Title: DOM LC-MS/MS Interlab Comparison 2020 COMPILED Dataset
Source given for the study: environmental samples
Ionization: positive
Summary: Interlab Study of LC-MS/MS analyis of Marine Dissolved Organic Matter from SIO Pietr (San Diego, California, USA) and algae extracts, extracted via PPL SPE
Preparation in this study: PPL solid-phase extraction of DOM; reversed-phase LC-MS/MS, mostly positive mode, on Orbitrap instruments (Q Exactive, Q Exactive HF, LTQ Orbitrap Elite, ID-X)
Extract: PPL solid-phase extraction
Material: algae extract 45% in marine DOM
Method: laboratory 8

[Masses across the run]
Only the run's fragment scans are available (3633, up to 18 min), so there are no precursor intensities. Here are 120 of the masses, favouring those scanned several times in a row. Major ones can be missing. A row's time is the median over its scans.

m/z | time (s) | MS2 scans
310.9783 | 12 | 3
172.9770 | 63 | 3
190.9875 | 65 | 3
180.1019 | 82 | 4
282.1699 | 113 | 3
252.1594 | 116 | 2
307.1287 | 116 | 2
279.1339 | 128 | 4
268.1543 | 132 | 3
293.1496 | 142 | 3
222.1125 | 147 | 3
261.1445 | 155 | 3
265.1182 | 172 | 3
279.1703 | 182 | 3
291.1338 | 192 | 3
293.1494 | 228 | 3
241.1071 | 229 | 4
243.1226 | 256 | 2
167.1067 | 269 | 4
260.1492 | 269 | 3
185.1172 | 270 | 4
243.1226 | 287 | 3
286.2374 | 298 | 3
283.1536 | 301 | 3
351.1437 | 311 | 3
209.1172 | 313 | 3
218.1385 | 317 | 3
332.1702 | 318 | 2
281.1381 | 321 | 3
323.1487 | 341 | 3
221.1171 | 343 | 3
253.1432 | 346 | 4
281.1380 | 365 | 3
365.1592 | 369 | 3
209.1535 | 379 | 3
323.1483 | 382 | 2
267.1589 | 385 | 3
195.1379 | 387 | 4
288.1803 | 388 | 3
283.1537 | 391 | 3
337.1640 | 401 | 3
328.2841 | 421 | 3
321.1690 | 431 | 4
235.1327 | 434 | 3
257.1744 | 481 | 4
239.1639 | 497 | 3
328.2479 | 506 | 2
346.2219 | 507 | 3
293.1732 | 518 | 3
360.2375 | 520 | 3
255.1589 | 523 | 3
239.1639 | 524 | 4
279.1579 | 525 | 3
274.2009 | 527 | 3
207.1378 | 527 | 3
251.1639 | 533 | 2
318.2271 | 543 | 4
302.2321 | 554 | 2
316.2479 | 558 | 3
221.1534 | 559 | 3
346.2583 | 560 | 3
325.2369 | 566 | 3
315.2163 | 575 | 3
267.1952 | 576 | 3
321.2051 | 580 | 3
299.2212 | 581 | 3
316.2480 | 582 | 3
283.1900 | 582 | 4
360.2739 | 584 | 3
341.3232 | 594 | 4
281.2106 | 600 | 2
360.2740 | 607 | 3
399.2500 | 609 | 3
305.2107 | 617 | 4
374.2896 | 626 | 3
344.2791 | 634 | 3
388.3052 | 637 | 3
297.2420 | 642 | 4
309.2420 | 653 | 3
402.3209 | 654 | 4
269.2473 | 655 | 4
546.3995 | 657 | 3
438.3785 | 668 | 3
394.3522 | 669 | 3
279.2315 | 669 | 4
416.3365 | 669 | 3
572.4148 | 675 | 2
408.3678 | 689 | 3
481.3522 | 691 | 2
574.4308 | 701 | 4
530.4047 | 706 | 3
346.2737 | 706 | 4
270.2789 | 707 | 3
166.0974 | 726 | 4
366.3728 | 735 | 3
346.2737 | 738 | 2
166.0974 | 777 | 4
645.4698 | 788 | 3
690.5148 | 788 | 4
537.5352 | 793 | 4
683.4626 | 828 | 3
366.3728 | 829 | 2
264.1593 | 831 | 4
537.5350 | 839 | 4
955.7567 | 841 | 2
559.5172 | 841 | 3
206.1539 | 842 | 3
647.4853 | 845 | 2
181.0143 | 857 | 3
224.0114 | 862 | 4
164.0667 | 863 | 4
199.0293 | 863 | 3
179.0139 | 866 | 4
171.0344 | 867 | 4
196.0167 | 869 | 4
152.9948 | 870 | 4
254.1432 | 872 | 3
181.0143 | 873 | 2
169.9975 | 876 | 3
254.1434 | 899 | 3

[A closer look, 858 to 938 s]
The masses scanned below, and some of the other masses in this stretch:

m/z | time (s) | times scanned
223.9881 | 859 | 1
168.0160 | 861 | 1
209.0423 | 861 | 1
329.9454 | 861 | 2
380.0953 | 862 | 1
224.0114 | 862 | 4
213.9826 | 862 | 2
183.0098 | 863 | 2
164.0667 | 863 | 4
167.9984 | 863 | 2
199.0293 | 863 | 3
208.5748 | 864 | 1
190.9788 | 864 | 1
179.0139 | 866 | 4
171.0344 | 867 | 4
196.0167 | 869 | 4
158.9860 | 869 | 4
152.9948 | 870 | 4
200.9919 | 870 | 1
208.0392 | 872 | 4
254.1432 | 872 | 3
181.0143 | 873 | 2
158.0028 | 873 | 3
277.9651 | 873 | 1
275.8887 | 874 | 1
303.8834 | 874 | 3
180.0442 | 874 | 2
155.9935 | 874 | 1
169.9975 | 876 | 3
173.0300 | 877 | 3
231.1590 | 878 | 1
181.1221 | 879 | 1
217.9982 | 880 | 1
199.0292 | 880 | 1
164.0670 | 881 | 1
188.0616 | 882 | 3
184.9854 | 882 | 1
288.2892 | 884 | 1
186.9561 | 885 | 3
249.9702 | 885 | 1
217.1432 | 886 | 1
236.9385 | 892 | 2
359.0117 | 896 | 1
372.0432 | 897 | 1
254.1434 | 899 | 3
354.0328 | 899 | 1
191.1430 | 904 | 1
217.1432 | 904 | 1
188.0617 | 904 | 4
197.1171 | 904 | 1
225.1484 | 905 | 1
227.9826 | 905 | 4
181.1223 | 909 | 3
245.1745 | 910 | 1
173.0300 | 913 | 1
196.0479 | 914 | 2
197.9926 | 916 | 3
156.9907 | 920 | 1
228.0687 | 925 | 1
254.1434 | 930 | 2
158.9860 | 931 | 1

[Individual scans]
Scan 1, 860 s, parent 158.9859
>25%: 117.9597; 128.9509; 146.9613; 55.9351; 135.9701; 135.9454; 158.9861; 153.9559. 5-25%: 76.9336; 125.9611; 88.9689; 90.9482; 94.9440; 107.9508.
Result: Likely inorganic or metal-containing ion. (p = 0.80)

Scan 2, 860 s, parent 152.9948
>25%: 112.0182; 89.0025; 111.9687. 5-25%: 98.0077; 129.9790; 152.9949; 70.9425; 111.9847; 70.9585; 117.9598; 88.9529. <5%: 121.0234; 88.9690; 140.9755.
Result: Likely inorganic or metal-containing ion. This scan alone may not settle the call. (p = 0.78)

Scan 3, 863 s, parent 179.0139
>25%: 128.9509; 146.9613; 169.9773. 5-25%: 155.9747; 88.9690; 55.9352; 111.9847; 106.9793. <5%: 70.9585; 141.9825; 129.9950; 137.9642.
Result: Likely inorganic or metal-containing ion. (p = 0.80)

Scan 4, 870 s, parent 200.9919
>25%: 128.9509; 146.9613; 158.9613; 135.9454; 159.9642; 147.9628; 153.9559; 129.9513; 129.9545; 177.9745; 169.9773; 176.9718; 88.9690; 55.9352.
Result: Likely inorganic or metal-containing ion. (p = 0.80)

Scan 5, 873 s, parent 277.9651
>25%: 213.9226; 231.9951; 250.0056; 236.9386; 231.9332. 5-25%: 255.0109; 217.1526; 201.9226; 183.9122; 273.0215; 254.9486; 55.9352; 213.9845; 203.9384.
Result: Likely inorganic or metal-containing ion. (p = 0.80)

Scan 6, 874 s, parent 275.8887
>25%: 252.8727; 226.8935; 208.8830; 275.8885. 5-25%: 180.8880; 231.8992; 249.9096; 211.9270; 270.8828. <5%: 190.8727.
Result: Likely inorganic or metal-containing ion. (p = 0.80)

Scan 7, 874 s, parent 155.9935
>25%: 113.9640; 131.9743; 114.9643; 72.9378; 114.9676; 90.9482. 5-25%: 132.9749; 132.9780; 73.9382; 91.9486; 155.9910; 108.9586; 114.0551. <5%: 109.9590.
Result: Likely inorganic or metal-containing ion. (p = 0.80)

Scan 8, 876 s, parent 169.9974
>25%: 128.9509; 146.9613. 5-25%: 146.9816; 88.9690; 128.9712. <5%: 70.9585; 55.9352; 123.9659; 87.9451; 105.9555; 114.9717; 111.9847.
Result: Likely inorganic or metal-containing ion. (p = 0.80)

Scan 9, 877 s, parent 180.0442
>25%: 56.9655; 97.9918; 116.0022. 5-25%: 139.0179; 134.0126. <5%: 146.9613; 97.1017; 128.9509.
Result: Likely calcium adduct ion: CaC6H10N3O+. (p = 0.94)

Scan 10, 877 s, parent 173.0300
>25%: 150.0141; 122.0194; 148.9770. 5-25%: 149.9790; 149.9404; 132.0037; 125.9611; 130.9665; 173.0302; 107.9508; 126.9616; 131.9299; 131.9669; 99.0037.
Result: Likely inorganic or metal-containing ion. (p = 0.80)

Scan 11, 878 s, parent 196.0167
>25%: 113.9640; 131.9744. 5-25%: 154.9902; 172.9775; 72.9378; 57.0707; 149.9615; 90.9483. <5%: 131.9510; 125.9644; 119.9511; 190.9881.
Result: Likely inorganic or metal-containing ion. (p = 0.80)

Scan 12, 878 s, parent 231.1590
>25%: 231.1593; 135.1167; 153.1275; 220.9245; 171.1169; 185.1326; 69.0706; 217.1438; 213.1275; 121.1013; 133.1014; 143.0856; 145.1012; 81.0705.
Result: Best ion formula, uncertain: C12H23O4+. (p = 0.84).
Peaks:
  m/z 231.1593 C12H23O4+ (precursor)
  m/z 217.1438 C11H21O4+
  m/z 153.1275 C10H17O+
  m/z 145.1012 C11H13+
  m/z 143.0856 C11H11+
  m/z 135.1167 C10H15+
  m/z 133.1014 C10H13+
  m/z 121.1013 C9H13+
  m/z 81.0705 C6H9+
  m/z 69.0706 C5H9+

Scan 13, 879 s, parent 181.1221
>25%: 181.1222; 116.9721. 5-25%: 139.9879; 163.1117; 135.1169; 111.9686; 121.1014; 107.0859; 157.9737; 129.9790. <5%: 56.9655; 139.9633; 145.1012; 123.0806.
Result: Ion formula C11H17O2+; adduct and structure open.

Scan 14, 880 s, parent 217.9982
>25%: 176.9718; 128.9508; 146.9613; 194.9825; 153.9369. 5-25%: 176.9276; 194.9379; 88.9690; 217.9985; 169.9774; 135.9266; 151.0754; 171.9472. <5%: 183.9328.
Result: Likely inorganic or metal-containing ion. (p = 0.80)

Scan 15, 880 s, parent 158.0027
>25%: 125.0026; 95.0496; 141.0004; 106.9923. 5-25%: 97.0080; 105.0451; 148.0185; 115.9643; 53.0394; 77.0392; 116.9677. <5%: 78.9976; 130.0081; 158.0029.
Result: Fragments with one fitting formula: 77.0392 C6H5+, 53.0394 C4H5+. No confident formula. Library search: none.

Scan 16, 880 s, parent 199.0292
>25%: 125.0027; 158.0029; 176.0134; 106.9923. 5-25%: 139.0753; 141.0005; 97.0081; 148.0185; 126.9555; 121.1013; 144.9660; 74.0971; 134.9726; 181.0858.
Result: No confident formula. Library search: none.

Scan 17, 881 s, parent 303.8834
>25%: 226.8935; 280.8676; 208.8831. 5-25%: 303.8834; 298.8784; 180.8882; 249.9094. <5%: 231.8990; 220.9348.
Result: Likely inorganic or metal-containing ion. (p = 0.80)

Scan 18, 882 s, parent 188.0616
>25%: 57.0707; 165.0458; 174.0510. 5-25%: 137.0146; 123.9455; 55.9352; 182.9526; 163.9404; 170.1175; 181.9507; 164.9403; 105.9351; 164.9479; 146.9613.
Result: No confident formula. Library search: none.

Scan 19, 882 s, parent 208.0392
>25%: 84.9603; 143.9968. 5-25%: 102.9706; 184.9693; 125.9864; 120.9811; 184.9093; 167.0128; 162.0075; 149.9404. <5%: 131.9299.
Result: Likely calcium adduct ion: CaC7H10N3O2+. (p = 0.80)

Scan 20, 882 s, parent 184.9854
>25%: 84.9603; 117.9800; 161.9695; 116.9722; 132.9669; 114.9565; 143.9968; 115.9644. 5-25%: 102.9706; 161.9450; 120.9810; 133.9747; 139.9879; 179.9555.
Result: Likely inorganic or metal-containing ion. (p = 0.80)

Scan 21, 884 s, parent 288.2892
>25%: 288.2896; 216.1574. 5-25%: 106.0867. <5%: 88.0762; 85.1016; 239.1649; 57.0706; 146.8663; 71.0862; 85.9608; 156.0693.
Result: Ion formula C17H38NO2+; adduct and structure open.

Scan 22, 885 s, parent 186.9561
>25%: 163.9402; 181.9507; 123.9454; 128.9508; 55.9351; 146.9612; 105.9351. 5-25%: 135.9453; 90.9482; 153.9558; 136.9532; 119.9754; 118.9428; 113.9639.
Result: Likely inorganic or metal-containing ion. (p = 0.80)

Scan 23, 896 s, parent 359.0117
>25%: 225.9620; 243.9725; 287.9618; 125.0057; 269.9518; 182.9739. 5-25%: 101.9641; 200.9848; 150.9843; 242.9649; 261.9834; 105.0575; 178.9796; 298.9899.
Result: Likely inorganic or metal-containing ion. (p = 0.80)

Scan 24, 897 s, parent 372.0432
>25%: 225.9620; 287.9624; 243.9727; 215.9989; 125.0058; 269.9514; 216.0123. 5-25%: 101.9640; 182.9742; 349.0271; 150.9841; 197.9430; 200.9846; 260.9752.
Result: Likely inorganic or metal-containing ion. (p = 0.80)

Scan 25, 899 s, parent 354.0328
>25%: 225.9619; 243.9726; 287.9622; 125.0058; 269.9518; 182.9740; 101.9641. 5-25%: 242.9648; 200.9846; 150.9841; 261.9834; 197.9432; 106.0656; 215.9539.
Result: Likely inorganic or metal-containing ion. (p = 0.80)

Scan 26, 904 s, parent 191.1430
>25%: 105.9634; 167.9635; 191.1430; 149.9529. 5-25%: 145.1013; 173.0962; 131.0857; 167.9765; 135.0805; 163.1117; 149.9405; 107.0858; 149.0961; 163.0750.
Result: Best ion formula, uncertain: C13H19O+. This spectrum alone may not be enough to confirm it.

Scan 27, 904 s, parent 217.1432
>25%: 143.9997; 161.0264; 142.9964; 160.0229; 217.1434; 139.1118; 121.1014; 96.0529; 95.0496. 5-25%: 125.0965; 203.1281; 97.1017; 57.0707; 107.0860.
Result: Ion formula C11H21O4+; adduct and structure open.

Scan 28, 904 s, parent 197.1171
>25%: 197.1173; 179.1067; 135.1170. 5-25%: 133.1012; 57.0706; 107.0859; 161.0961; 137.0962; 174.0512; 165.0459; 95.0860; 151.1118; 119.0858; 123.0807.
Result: [M+H]+ of C11H16O3, probably Loliolide, CC1(C)CC(O)CC2(C)OC(=O)C=C12. (p = 0.81). Likely class: Benzofurans.
Peaks:
  m/z 197.1173 C11H17O3+ (precursor)
  m/z 179.1067 C11H15O2+
  m/z 161.0961 C11H13O+
  m/z 151.1118 C10H15O+
  m/z 137.0962 C9H13O+
  m/z 135.1170 C10H15+
  m/z 133.1012 C10H13+
  m/z 123.0807 C8H11O+
  m/z 119.0858 C9H11+
  m/z 107.0859 C8H11+
  m/z 95.0860 C7H11+
  m/z 57.0706 C4H9+
Candidates for C11H16O3 [M+H]+, with the chance of each:
  Loliolide, CC1(C)CC(O)CC2(C)OC(=O)C=C12 (81%)
  other (19%)

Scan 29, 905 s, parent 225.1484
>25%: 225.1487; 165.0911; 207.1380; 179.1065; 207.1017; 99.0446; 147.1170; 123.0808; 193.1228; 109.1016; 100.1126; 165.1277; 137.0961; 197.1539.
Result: Likely formula C13H20O3 ([M+H]+, ion C13H21O3+). (p = 0.72).
Peaks:
  m/z 225.1487 C13H21O3+ (precursor)
  m/z 207.1380 C13H19O2+
  m/z 197.1539 C12H21O2+
  m/z 193.1228 C12H17O2+
  m/z 179.1065 C11H15O2+
  m/z 165.1277 C11H17O+
  m/z 165.0911 C10H13O2+
  m/z 147.1170 C11H15+
  m/z 137.0961 C9H13O+
  m/z 123.0808 C8H11O+
  m/z 109.1016 C8H13+
  m/z 99.0446 C5H7O2+

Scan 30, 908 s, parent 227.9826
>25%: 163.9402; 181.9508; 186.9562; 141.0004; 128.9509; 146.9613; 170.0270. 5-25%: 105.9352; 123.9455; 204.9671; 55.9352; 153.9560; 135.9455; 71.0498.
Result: Likely inorganic or metal-containing ion. (p = 0.80)

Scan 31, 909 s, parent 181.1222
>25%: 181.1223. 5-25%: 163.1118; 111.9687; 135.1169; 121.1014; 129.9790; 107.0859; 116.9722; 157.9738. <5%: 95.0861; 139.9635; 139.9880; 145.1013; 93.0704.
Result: Ion formula C11H17O2+; adduct and structure open. (p = 1.00).
Peaks:
  m/z 181.1223 C11H17O2+ (precursor)
  m/z 163.1118 C11H15O+
  m/z 145.1013 C11H13+
  m/z 135.1169 C10H15+
  m/z 121.1014 C9H13+
  m/z 107.0859 C8H11+
  m/z 95.0861 C7H11+
  m/z 93.0704 C7H9+
Candidates for C11H16O2 [M+H]+, with the chance of each:
  Dihydroactinidiolide, CC1(C)CCCC2(C)OC(=O)C=C12 (35%)
  other (65%)

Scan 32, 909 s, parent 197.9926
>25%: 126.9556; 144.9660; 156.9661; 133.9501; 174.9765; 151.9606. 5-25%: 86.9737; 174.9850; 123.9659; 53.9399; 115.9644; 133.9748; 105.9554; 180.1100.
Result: Likely inorganic or metal-containing ion. (p = 0.80)

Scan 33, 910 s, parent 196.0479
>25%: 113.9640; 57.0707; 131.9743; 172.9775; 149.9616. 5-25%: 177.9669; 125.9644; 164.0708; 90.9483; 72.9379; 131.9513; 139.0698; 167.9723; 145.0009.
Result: No confident formula. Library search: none.

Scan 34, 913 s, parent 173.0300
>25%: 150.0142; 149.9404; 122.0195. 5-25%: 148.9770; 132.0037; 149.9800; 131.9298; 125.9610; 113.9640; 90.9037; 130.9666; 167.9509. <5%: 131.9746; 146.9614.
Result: Likely inorganic or metal-containing ion. This scan alone may not settle the call. (p = 0.78)

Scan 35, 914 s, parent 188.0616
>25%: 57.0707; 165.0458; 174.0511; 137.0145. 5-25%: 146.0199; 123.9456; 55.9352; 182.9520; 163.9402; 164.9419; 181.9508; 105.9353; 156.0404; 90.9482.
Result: No confident formula. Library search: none.

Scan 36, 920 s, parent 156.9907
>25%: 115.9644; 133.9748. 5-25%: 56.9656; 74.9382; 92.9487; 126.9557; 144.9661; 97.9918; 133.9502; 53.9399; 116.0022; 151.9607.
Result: Likely inorganic or metal-containing ion. (p = 0.80)

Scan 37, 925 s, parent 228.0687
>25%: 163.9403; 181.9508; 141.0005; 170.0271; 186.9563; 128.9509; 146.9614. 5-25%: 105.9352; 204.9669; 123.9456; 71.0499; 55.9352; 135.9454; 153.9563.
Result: Best ion formula, uncertain: C10H14NO3S+. This spectrum alone may not be enough to confirm it. Some main peaks are unassigned, so the spectrum may be mixed.

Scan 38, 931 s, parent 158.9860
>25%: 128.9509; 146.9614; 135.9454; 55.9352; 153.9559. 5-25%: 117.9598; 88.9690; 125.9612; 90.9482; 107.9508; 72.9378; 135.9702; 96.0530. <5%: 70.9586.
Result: Likely inorganic or metal-containing ion. (p = 0.80)

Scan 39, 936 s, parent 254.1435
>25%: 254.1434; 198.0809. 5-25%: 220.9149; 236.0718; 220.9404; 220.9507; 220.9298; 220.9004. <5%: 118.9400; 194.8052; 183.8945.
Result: [M+H]+ of C11H19N5S, probably Irgarol, CSc1nc(NC2CC2)nc(NC(C)(C)C)n1.

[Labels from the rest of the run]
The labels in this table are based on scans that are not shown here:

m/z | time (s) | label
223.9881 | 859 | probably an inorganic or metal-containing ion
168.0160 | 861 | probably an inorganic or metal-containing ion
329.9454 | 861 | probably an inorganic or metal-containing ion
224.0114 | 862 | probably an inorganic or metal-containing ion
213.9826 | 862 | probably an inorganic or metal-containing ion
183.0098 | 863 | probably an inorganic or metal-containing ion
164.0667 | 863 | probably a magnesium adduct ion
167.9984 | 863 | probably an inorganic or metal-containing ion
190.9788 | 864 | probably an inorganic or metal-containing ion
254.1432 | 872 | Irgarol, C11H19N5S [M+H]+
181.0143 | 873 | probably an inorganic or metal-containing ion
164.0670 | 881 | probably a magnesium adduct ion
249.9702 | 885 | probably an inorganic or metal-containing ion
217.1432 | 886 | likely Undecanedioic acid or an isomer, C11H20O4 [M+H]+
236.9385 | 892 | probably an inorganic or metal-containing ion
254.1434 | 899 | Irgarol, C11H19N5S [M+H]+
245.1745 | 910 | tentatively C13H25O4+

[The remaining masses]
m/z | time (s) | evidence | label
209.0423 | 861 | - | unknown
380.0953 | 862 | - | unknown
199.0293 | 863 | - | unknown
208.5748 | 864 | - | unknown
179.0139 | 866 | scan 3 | probably an inorganic or metal-containing ion
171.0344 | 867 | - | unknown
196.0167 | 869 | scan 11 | probably an inorganic or metal-containing ion
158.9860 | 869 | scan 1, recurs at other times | probably an inorganic or metal-containing ion (perhaps background, or a peak's tail)
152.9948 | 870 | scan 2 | probably an inorganic or metal-containing ion
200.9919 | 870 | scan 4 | probably an inorganic or metal-containing ion
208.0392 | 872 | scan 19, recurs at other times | probably a calcium adduct ion (perhaps background, or a peak's tail)
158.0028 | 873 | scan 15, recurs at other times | unknown (perhaps background, or a peak's tail)
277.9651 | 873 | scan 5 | probably an inorganic or metal-containing ion
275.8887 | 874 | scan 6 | probably an inorganic or metal-containing ion
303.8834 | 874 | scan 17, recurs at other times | probably an inorganic or metal-containing ion (perhaps background, or a peak's tail)
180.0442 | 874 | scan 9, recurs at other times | probably a calcium adduct ion (perhaps background, or a peak's tail)
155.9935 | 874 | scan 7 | probably an inorganic or metal-containing ion
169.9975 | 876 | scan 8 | probably an inorganic or metal-containing ion
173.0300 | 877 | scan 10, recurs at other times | probably an inorganic or metal-containing ion (perhaps background, or a peak's tail)
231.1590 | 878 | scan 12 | tentatively C12H23O4+
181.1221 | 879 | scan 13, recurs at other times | probably C11H17O2+ (perhaps background, or a peak's tail)
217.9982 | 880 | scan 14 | probably an inorganic or metal-containing ion
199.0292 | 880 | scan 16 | unknown
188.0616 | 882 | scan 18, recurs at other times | unknown (perhaps background, or a peak's tail)
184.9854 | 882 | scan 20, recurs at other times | probably an inorganic or metal-containing ion (perhaps background, or a peak's tail)
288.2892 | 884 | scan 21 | probably C17H38NO2+
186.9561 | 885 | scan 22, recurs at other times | probably an inorganic or metal-containing ion (perhaps background, or a peak's tail)
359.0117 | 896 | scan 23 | probably an inorganic or metal-containing ion
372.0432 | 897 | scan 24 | probably an inorganic or metal-containing ion
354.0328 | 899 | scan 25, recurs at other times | probably an inorganic or metal-containing ion (perhaps background, or a peak's tail)
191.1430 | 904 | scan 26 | tentatively C13H19O+
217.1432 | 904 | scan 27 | probably C11H21O4+
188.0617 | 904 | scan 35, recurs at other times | unknown (perhaps background, or a peak's tail)
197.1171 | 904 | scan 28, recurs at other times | likely Loliolide, C11H16O3 [M+H]+ (perhaps background, or a peak's tail)
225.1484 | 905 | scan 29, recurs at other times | probably C13H20O3 [M+H]+ (perhaps background, or a peak's tail)
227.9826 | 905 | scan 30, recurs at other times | probably an inorganic or metal-containing ion (perhaps background, or a peak's tail)
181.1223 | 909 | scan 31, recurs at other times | C11H17O2+ (perhaps background, or a peak's tail)
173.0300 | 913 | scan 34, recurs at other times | probably an inorganic or metal-containing ion (perhaps background, or a peak's tail)
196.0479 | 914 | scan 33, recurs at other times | unknown (perhaps background, or a peak's tail)
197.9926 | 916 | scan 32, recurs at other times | probably an inorganic or metal-containing ion (perhaps background, or a peak's tail)
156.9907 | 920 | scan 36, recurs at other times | probably an inorganic or metal-containing ion (perhaps background, or a peak's tail)
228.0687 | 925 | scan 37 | tentatively C10H14NO3S+ (the spectrum may be mixed)
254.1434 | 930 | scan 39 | likely Irgarol, C11H19N5S [M+H]+
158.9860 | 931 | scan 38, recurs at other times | probably an inorganic or metal-containing ion (perhaps background, or a peak's tail)